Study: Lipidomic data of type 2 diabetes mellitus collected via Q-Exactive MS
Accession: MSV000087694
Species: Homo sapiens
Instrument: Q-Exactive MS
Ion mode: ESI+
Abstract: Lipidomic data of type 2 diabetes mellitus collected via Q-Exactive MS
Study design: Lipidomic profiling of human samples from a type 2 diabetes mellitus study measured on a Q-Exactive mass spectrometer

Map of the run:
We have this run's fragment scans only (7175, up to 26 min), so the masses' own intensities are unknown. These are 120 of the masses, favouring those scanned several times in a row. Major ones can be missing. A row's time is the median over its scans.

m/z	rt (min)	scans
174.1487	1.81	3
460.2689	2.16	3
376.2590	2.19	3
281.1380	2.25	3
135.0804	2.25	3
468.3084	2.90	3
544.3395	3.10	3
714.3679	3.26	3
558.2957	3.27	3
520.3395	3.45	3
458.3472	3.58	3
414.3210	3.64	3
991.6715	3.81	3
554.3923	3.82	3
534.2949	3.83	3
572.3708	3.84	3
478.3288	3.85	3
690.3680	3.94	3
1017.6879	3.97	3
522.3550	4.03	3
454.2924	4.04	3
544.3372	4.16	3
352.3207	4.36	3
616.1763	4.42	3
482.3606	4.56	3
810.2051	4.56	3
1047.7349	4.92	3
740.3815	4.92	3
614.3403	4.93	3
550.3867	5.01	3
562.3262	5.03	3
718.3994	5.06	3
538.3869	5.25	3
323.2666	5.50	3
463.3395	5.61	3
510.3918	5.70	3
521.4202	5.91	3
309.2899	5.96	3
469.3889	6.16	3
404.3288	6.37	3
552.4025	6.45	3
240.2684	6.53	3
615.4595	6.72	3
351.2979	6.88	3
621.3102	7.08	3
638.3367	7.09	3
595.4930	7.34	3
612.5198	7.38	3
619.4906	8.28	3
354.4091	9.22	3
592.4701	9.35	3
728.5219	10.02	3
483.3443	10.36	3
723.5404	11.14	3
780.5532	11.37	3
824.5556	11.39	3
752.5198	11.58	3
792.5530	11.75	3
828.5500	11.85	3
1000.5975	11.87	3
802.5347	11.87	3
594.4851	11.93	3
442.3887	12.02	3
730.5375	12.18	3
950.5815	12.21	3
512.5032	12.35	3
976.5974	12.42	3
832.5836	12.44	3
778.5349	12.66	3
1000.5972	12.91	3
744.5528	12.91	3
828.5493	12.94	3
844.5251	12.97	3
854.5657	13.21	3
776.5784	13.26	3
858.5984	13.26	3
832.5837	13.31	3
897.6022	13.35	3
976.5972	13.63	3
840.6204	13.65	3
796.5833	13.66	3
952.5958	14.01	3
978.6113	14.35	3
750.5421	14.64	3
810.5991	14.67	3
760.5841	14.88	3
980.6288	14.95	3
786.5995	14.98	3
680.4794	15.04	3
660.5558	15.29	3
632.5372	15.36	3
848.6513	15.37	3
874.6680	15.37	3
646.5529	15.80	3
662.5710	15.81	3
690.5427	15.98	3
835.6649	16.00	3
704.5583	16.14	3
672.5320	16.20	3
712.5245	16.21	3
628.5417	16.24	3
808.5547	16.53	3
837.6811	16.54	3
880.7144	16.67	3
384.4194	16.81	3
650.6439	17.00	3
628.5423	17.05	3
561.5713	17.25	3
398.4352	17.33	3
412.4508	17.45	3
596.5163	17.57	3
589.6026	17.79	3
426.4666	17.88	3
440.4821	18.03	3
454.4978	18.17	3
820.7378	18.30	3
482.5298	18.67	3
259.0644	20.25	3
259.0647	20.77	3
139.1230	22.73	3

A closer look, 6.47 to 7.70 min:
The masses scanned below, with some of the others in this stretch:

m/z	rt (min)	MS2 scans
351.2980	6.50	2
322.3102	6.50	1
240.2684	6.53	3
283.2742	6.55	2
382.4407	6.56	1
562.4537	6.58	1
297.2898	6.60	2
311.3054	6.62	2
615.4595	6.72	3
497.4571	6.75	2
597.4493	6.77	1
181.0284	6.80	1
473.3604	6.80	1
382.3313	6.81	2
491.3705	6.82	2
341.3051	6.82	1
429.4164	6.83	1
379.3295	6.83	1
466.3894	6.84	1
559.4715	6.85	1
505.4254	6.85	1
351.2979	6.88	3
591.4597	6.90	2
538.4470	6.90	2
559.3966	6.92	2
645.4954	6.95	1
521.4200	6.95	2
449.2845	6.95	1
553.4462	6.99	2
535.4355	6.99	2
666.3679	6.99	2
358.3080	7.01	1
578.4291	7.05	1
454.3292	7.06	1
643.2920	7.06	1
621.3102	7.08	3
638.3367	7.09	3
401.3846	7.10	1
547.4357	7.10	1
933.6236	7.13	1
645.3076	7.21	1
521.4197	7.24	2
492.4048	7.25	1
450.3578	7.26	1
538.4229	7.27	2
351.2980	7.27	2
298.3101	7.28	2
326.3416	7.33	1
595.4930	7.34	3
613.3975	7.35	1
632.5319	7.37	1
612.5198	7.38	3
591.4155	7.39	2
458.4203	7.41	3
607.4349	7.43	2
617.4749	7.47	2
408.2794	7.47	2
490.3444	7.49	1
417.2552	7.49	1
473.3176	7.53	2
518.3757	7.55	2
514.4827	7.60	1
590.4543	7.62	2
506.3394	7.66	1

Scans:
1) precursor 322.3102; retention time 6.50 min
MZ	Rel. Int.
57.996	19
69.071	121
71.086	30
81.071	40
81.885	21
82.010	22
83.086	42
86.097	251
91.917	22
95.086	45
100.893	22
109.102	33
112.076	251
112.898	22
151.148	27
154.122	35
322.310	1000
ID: Tentatively the lipid FA 16:1 amide of piperidine (C21H39NO, [M+H]+). Estimated probability 0.64.
Peak formulas, by exact mass: 322.310 C21H40NO+ precursor; 154.122 C9H16NO+; 112.076 C6H10NO+; 109.102 C8H13+; 95.086 C7H11+; 86.097 C5H12N+; 83.086 C6H11+; 81.071 C6H9+; 71.086 C5H11+; 69.071 C5H9+

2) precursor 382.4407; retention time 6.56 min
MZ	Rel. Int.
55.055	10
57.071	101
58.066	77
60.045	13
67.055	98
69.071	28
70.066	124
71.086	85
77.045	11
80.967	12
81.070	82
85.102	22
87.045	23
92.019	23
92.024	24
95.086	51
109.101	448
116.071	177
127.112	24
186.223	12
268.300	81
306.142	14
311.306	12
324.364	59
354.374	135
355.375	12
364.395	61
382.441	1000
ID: Ion formula C26H56N+; adduct and structure open.

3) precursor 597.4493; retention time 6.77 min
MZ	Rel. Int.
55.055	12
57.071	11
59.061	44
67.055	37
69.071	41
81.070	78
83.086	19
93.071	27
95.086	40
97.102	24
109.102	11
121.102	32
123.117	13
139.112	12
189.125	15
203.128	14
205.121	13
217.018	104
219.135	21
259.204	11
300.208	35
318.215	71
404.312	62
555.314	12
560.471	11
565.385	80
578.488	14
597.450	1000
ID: Tentative composition C36H62NaO5+. This ion alone may not settle the call. Estimated probability 0.78.
Peak formulas, by exact mass: 597.450 C36H62NaO5+ precursor; 300.208 C18H29NaO2+•; 259.204 C16H28NaO+; 205.121 C11H18NaO2+; 203.128 C10H19O4+; 189.125 C11H18NaO+; 139.112 C9H15O+; 123.117 C9H15+; 121.102 C9H13+; 109.102 C8H13+; 97.102 C7H13+; 95.086 C7H11+; 93.071 C7H9+; 83.086 C6H11+; 81.070 C6H9+; 69.071 C5H9+; 67.055 C5H7+; 57.071 C4H9+; 55.055 C4H7+

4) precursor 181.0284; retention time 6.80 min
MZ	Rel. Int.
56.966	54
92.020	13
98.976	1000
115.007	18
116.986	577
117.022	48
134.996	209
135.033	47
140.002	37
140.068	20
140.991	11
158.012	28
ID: Reads as inorganic or metal-containing ion. Estimated probability 0.80.

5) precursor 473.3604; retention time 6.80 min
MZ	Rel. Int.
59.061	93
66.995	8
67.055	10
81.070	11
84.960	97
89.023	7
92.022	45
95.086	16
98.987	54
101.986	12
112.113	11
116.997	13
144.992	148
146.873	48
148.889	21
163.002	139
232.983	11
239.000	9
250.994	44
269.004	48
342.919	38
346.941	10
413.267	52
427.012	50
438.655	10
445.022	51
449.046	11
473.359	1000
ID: By mass alone: 112.113 C7H14N+, 95.086 C7H11+, 81.070 C6H9+.

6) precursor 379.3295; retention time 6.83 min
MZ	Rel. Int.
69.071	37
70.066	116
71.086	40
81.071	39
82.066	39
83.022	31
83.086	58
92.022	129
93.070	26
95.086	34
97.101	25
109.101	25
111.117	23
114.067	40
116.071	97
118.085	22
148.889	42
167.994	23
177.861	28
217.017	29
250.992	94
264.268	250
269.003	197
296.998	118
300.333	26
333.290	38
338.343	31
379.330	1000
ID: By mass alone: 116.071 C5H10NO2+, 114.067 C4H8N3O+, 111.117 C8H15+, 109.101 C8H13+, 97.101 C7H13+, 93.070 C7H9+, 83.086 C6H11+, 82.066 C5H8N+, 81.071 C6H9+, 71.086 C5H11+, 70.066 C4H8N+, 69.071 C5H9+. Possible markers: 70.066 (proline immonium).

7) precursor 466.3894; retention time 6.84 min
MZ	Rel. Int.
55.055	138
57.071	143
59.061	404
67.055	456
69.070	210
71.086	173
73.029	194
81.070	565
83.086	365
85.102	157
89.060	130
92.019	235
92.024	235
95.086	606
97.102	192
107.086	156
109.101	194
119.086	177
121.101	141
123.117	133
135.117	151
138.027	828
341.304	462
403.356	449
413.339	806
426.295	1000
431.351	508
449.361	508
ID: Ion formula C28H52NO4+; adduct and structure open. This scan alone may not settle the call.

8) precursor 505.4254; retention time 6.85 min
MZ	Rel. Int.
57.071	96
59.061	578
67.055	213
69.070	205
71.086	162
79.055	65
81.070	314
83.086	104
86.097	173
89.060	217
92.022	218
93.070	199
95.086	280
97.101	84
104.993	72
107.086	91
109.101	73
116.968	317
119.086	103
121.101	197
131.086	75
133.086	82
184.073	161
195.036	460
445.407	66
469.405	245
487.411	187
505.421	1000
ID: Precursor loses C2H4O2 to 445.407. By mass alone: 133.086 C6H13O3+, 131.086 C10H11+, 121.101 C9H13+, 119.086 C9H11+, 109.101 C8H13+, 107.086 C8H11+, 97.101 C7H13+, 95.086 C7H11+, 93.070 C7H9+, 89.060 C4H9O2+, 86.097 C5H12N+, 83.086 C6H11+, 81.070 C6H9+, 79.055 C6H7+, 69.070 C5H9+, 67.055 C5H7+. Possible markers: 89.060 (polyethylene glycol unit).

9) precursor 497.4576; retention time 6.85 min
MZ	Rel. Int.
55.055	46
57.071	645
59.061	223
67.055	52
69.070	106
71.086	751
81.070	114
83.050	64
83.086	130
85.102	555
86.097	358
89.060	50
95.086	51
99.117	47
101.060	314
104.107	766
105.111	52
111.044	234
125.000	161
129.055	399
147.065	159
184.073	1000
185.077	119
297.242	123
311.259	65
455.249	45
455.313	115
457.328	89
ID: By mass alone: 129.055 C6H9O3+, 111.044 C6H7O2+, 104.107 C5H14NO+, 101.060 C5H9O2+, 95.086 C7H11+, 86.097 C5H12N+, 85.102 C6H13+, 83.086 C6H11+, 83.050 C5H7O+, 81.070 C6H9+, 71.086 C5H11+, 69.070 C5H9+, 67.055 C5H7+. Possible markers: 104.107 (choline).

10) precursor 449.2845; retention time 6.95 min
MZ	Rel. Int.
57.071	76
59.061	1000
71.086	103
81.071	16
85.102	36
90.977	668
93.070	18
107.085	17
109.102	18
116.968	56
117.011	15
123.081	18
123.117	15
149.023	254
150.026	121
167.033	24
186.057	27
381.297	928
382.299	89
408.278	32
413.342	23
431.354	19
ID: By mass alone: 71.086 C5H11+, 57.071 C4H9+.

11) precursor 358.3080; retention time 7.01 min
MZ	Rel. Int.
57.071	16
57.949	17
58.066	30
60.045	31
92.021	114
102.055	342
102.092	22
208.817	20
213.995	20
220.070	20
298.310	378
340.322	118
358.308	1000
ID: Ion formula C22H41NNaO+; adduct and structure open. This ion alone may not settle the call.

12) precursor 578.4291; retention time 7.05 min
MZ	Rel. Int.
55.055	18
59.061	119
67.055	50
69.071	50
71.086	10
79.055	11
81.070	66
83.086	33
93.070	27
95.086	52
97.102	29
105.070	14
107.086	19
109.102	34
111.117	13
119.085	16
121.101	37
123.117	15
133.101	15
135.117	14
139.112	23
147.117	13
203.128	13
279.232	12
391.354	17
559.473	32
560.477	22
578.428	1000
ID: Ion C34H57N3NaO3+, likely [M+Na]+ of C34H57N3O3; structure open. This ion alone may not settle the call. Estimated probability 0.75.
Peak formulas, by exact mass: 578.428 C34H57N3NaO3+ precursor; 147.117 C11H15+; 139.112 C9H15O+; 135.117 C10H15+; 133.101 C10H13+; 123.117 C9H15+; 121.101 C9H13+; 119.085 C9H11+; 111.117 C8H15+; 109.102 C8H13+; 107.086 C8H11+; 105.070 C8H9+; 97.102 C7H13+; 95.086 C7H11+; 93.070 C7H9+; 83.086 C6H11+; 81.070 C6H9+; 79.055 C6H7+; 71.086 C5H11+; 69.071 C5H9+; 67.055 C5H7+; 59.061 C2H7N2+; 55.055 C4H7+

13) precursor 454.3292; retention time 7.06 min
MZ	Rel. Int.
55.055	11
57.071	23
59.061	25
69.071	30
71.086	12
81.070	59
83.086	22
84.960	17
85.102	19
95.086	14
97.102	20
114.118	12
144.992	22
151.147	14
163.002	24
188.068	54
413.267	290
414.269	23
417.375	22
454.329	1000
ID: Ion formula C27H45NNaO3+; adduct and structure open. This ion alone may not settle the call.

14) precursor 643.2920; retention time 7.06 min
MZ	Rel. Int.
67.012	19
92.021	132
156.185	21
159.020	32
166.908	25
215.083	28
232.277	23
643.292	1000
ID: Ion formula C33H50NaO7P2+; adduct and structure open. This ion alone may not settle the call.

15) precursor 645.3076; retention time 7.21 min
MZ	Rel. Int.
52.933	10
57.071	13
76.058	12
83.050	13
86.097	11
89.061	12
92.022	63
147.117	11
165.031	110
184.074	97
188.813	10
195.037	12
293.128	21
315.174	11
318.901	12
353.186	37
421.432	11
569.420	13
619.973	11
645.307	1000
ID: By mass alone: 147.117 C11H15+, 86.097 C5H12N+, 83.050 C5H7O+.

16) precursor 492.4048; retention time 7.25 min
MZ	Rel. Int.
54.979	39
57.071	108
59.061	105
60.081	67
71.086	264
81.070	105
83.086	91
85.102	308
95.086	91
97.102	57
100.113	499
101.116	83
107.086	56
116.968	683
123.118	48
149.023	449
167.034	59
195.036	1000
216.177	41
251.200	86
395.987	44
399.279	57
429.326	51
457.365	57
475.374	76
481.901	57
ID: Tentative composition C30H54NO4+. This spectrum alone may not be enough to confirm it. Much of the strong signal is not assigned to this ion.

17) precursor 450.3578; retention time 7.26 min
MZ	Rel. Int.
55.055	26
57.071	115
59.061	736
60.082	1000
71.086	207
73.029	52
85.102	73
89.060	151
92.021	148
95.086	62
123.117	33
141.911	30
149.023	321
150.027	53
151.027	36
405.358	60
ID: Tentative composition C27H48NO4+. This ion alone may not settle the call. Estimated probability 0.64.
Peak formulas, by exact mass: 149.023 C8H5O3+; 95.086 C7H11+; 85.102 C6H13+; 73.029 C3H5O2+; 71.086 C5H11+; 57.071 C4H9+

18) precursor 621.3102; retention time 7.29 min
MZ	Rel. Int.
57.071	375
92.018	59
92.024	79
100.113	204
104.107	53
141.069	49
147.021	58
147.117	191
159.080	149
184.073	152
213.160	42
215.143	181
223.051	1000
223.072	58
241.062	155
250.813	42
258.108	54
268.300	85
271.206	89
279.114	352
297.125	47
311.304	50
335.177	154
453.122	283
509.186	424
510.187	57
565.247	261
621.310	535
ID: Ion C33H51O7P2+, likely [M+H]+ of C33H50O7P2; structure open.

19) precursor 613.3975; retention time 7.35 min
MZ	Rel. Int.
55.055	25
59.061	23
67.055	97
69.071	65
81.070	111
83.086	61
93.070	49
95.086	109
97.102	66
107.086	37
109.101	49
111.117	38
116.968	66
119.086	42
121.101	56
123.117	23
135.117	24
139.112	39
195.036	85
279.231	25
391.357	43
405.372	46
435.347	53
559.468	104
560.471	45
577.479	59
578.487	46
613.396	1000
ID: By mass alone: 139.112 C9H15O+, 135.117 C10H15+, 123.117 C9H15+, 121.101 C9H13+, 119.086 C9H11+, 111.117 C8H15+, 109.101 C8H13+, 107.086 C8H11+, 97.102 C7H13+, 95.086 C7H11+, 93.070 C7H9+, 83.086 C6H11+, 81.070 C6H9+, 69.071 C5H9+, 67.055 C5H7+.

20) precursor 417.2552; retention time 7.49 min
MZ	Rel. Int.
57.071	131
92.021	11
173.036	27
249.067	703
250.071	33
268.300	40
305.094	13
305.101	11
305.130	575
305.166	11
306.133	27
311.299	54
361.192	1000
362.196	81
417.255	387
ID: Ion C25H38O3P+, likely [M+H]+ of C25H37O3P; structure open.

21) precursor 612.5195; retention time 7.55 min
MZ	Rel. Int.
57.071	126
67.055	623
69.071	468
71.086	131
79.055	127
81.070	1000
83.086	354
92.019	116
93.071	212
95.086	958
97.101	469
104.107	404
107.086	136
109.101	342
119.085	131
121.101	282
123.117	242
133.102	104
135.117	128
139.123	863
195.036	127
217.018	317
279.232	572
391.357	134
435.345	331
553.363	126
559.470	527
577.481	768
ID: Tentative composition C36H70NO6+. Estimated probability 0.79.
Peak formulas, by exact mass: 391.357 C26H47O2+; 279.232 C18H31O2+; 135.117 C10H15+; 133.102 C10H13+; 123.117 C9H15+; 121.101 C9H13+; 119.085 C9H11+; 109.101 C8H13+; 107.086 C8H11+; 97.101 C7H13+; 95.086 C7H11+; 93.071 C7H9+; 83.086 C6H11+; 81.070 C6H9+; 79.055 C6H7+; 71.086 C5H11+; 69.071 C5H9+; 67.055 C5H7+; 57.071 C4H9+

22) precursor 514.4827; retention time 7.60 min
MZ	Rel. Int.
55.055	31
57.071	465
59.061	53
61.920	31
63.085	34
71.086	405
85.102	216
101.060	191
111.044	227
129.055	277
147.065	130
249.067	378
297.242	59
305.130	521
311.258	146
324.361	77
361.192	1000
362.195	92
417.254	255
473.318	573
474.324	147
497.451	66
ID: Ion formula C31H64NO4+; adduct and structure open. This ion alone may not settle the call. Much of the strong signal is not assigned to this ion.

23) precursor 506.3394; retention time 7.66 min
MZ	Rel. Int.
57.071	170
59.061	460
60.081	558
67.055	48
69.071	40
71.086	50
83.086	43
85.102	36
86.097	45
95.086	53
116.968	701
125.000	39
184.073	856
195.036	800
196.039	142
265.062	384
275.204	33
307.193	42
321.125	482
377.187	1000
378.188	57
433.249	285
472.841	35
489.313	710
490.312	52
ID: Tentative composition C29H49NO4P+. This ion alone may not settle the call. Estimated probability 0.82.
Peak formulas, by exact mass: 489.313 C29H46O4P+ loss of NH3; 321.125 C17H22O4P+; 265.062 C13H14O4P+; 184.073 C5H15NO4P+; 95.086 C7H11+; 83.086 C6H11+; 71.086 C5H11+; 67.055 C5H7+; 57.071 C4H9+

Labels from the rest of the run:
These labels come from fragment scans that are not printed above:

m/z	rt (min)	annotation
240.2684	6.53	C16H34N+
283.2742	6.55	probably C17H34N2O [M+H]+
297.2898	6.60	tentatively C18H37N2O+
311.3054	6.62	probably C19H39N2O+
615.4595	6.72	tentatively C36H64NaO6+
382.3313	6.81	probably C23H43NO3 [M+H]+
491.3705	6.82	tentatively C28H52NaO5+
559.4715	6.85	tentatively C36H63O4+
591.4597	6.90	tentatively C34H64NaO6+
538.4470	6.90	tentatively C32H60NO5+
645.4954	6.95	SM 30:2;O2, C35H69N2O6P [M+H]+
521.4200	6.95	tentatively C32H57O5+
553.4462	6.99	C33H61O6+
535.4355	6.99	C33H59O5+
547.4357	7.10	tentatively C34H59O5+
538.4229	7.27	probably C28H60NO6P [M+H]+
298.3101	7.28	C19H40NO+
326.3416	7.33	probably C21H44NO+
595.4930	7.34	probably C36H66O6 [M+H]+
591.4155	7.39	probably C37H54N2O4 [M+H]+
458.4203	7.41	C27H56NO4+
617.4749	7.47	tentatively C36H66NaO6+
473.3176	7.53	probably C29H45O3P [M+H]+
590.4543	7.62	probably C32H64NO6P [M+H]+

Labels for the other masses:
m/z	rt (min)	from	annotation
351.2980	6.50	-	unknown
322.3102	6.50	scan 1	tentatively FA 16:1 amide of piperidine, C21H39NO [M+H]+
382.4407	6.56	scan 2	probably C26H56N+
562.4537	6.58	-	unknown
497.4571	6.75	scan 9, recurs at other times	unknown (perhaps background, or a peak's tail)
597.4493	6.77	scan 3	tentatively C36H62NaO5+
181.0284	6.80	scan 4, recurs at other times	probably an inorganic or metal-containing ion (perhaps background, or a peak's tail)
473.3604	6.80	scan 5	unknown
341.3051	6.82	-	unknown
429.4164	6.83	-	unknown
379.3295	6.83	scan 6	unknown
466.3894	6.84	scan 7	probably C28H52NO4+
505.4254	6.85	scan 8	unknown
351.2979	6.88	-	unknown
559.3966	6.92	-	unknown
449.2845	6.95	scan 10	unknown
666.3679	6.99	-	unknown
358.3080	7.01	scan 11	probably C22H41NNaO+
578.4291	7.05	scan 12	probably C34H57N3O3 [M+Na]+
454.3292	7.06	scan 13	probably C27H45NNaO3+
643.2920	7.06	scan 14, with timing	probably [M+Na]+ of the molecule that gives 621.3102 (C33H50O7P2)
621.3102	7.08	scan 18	probably C33H50O7P2 [M+H]+
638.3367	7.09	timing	probably [M+NH4]+ of the molecule that gives 621.3102 (C33H50O7P2)
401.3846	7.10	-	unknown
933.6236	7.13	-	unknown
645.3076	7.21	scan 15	unknown
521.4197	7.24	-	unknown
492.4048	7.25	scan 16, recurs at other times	tentatively C30H54NO4+ (the spectrum may be mixed) (perhaps background, or a peak's tail)
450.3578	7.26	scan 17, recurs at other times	tentatively C27H48NO4+ (perhaps background, or a peak's tail)
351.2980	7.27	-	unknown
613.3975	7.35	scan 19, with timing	probably [M+Na]+ of the molecule that gives 591.4155 (C37H54N2O4)
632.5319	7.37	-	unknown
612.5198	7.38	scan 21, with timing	probably [M+NH4]+ of the molecule that gives 595.4930 (C36H66O6)
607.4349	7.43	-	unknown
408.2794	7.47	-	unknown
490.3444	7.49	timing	probably [M+NH4]+ of the molecule that gives 473.3176 (C29H45O3P)
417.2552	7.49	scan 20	probably C25H37O3P [M+H]+
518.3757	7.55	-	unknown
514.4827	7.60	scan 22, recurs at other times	probably C31H64NO4+ (the spectrum may be mixed) (perhaps background, or a peak's tail)
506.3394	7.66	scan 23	tentatively C29H49NO4P+

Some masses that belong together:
- At 7.08 min, 3 masses probably come from one molecule, C33H50O7P2: 621.3102 [M+H]+, 643.2920 [M+Na]+ and 638.3367 [M+NH4]+.
- At 7.34 min, 2 masses probably come from one molecule, C36H66O6: 595.4930 [M+H]+ and 612.5198 [M+NH4]+.
- At 7.39 min, 2 masses probably come from one molecule, C37H54N2O4: 591.4155 [M+H]+ and 613.3975 [M+Na]+.
- At 7.53 min, 2 masses probably come from one molecule, C29H45O3P: 473.3176 [M+H]+ and 490.3444 [M+NH4]+.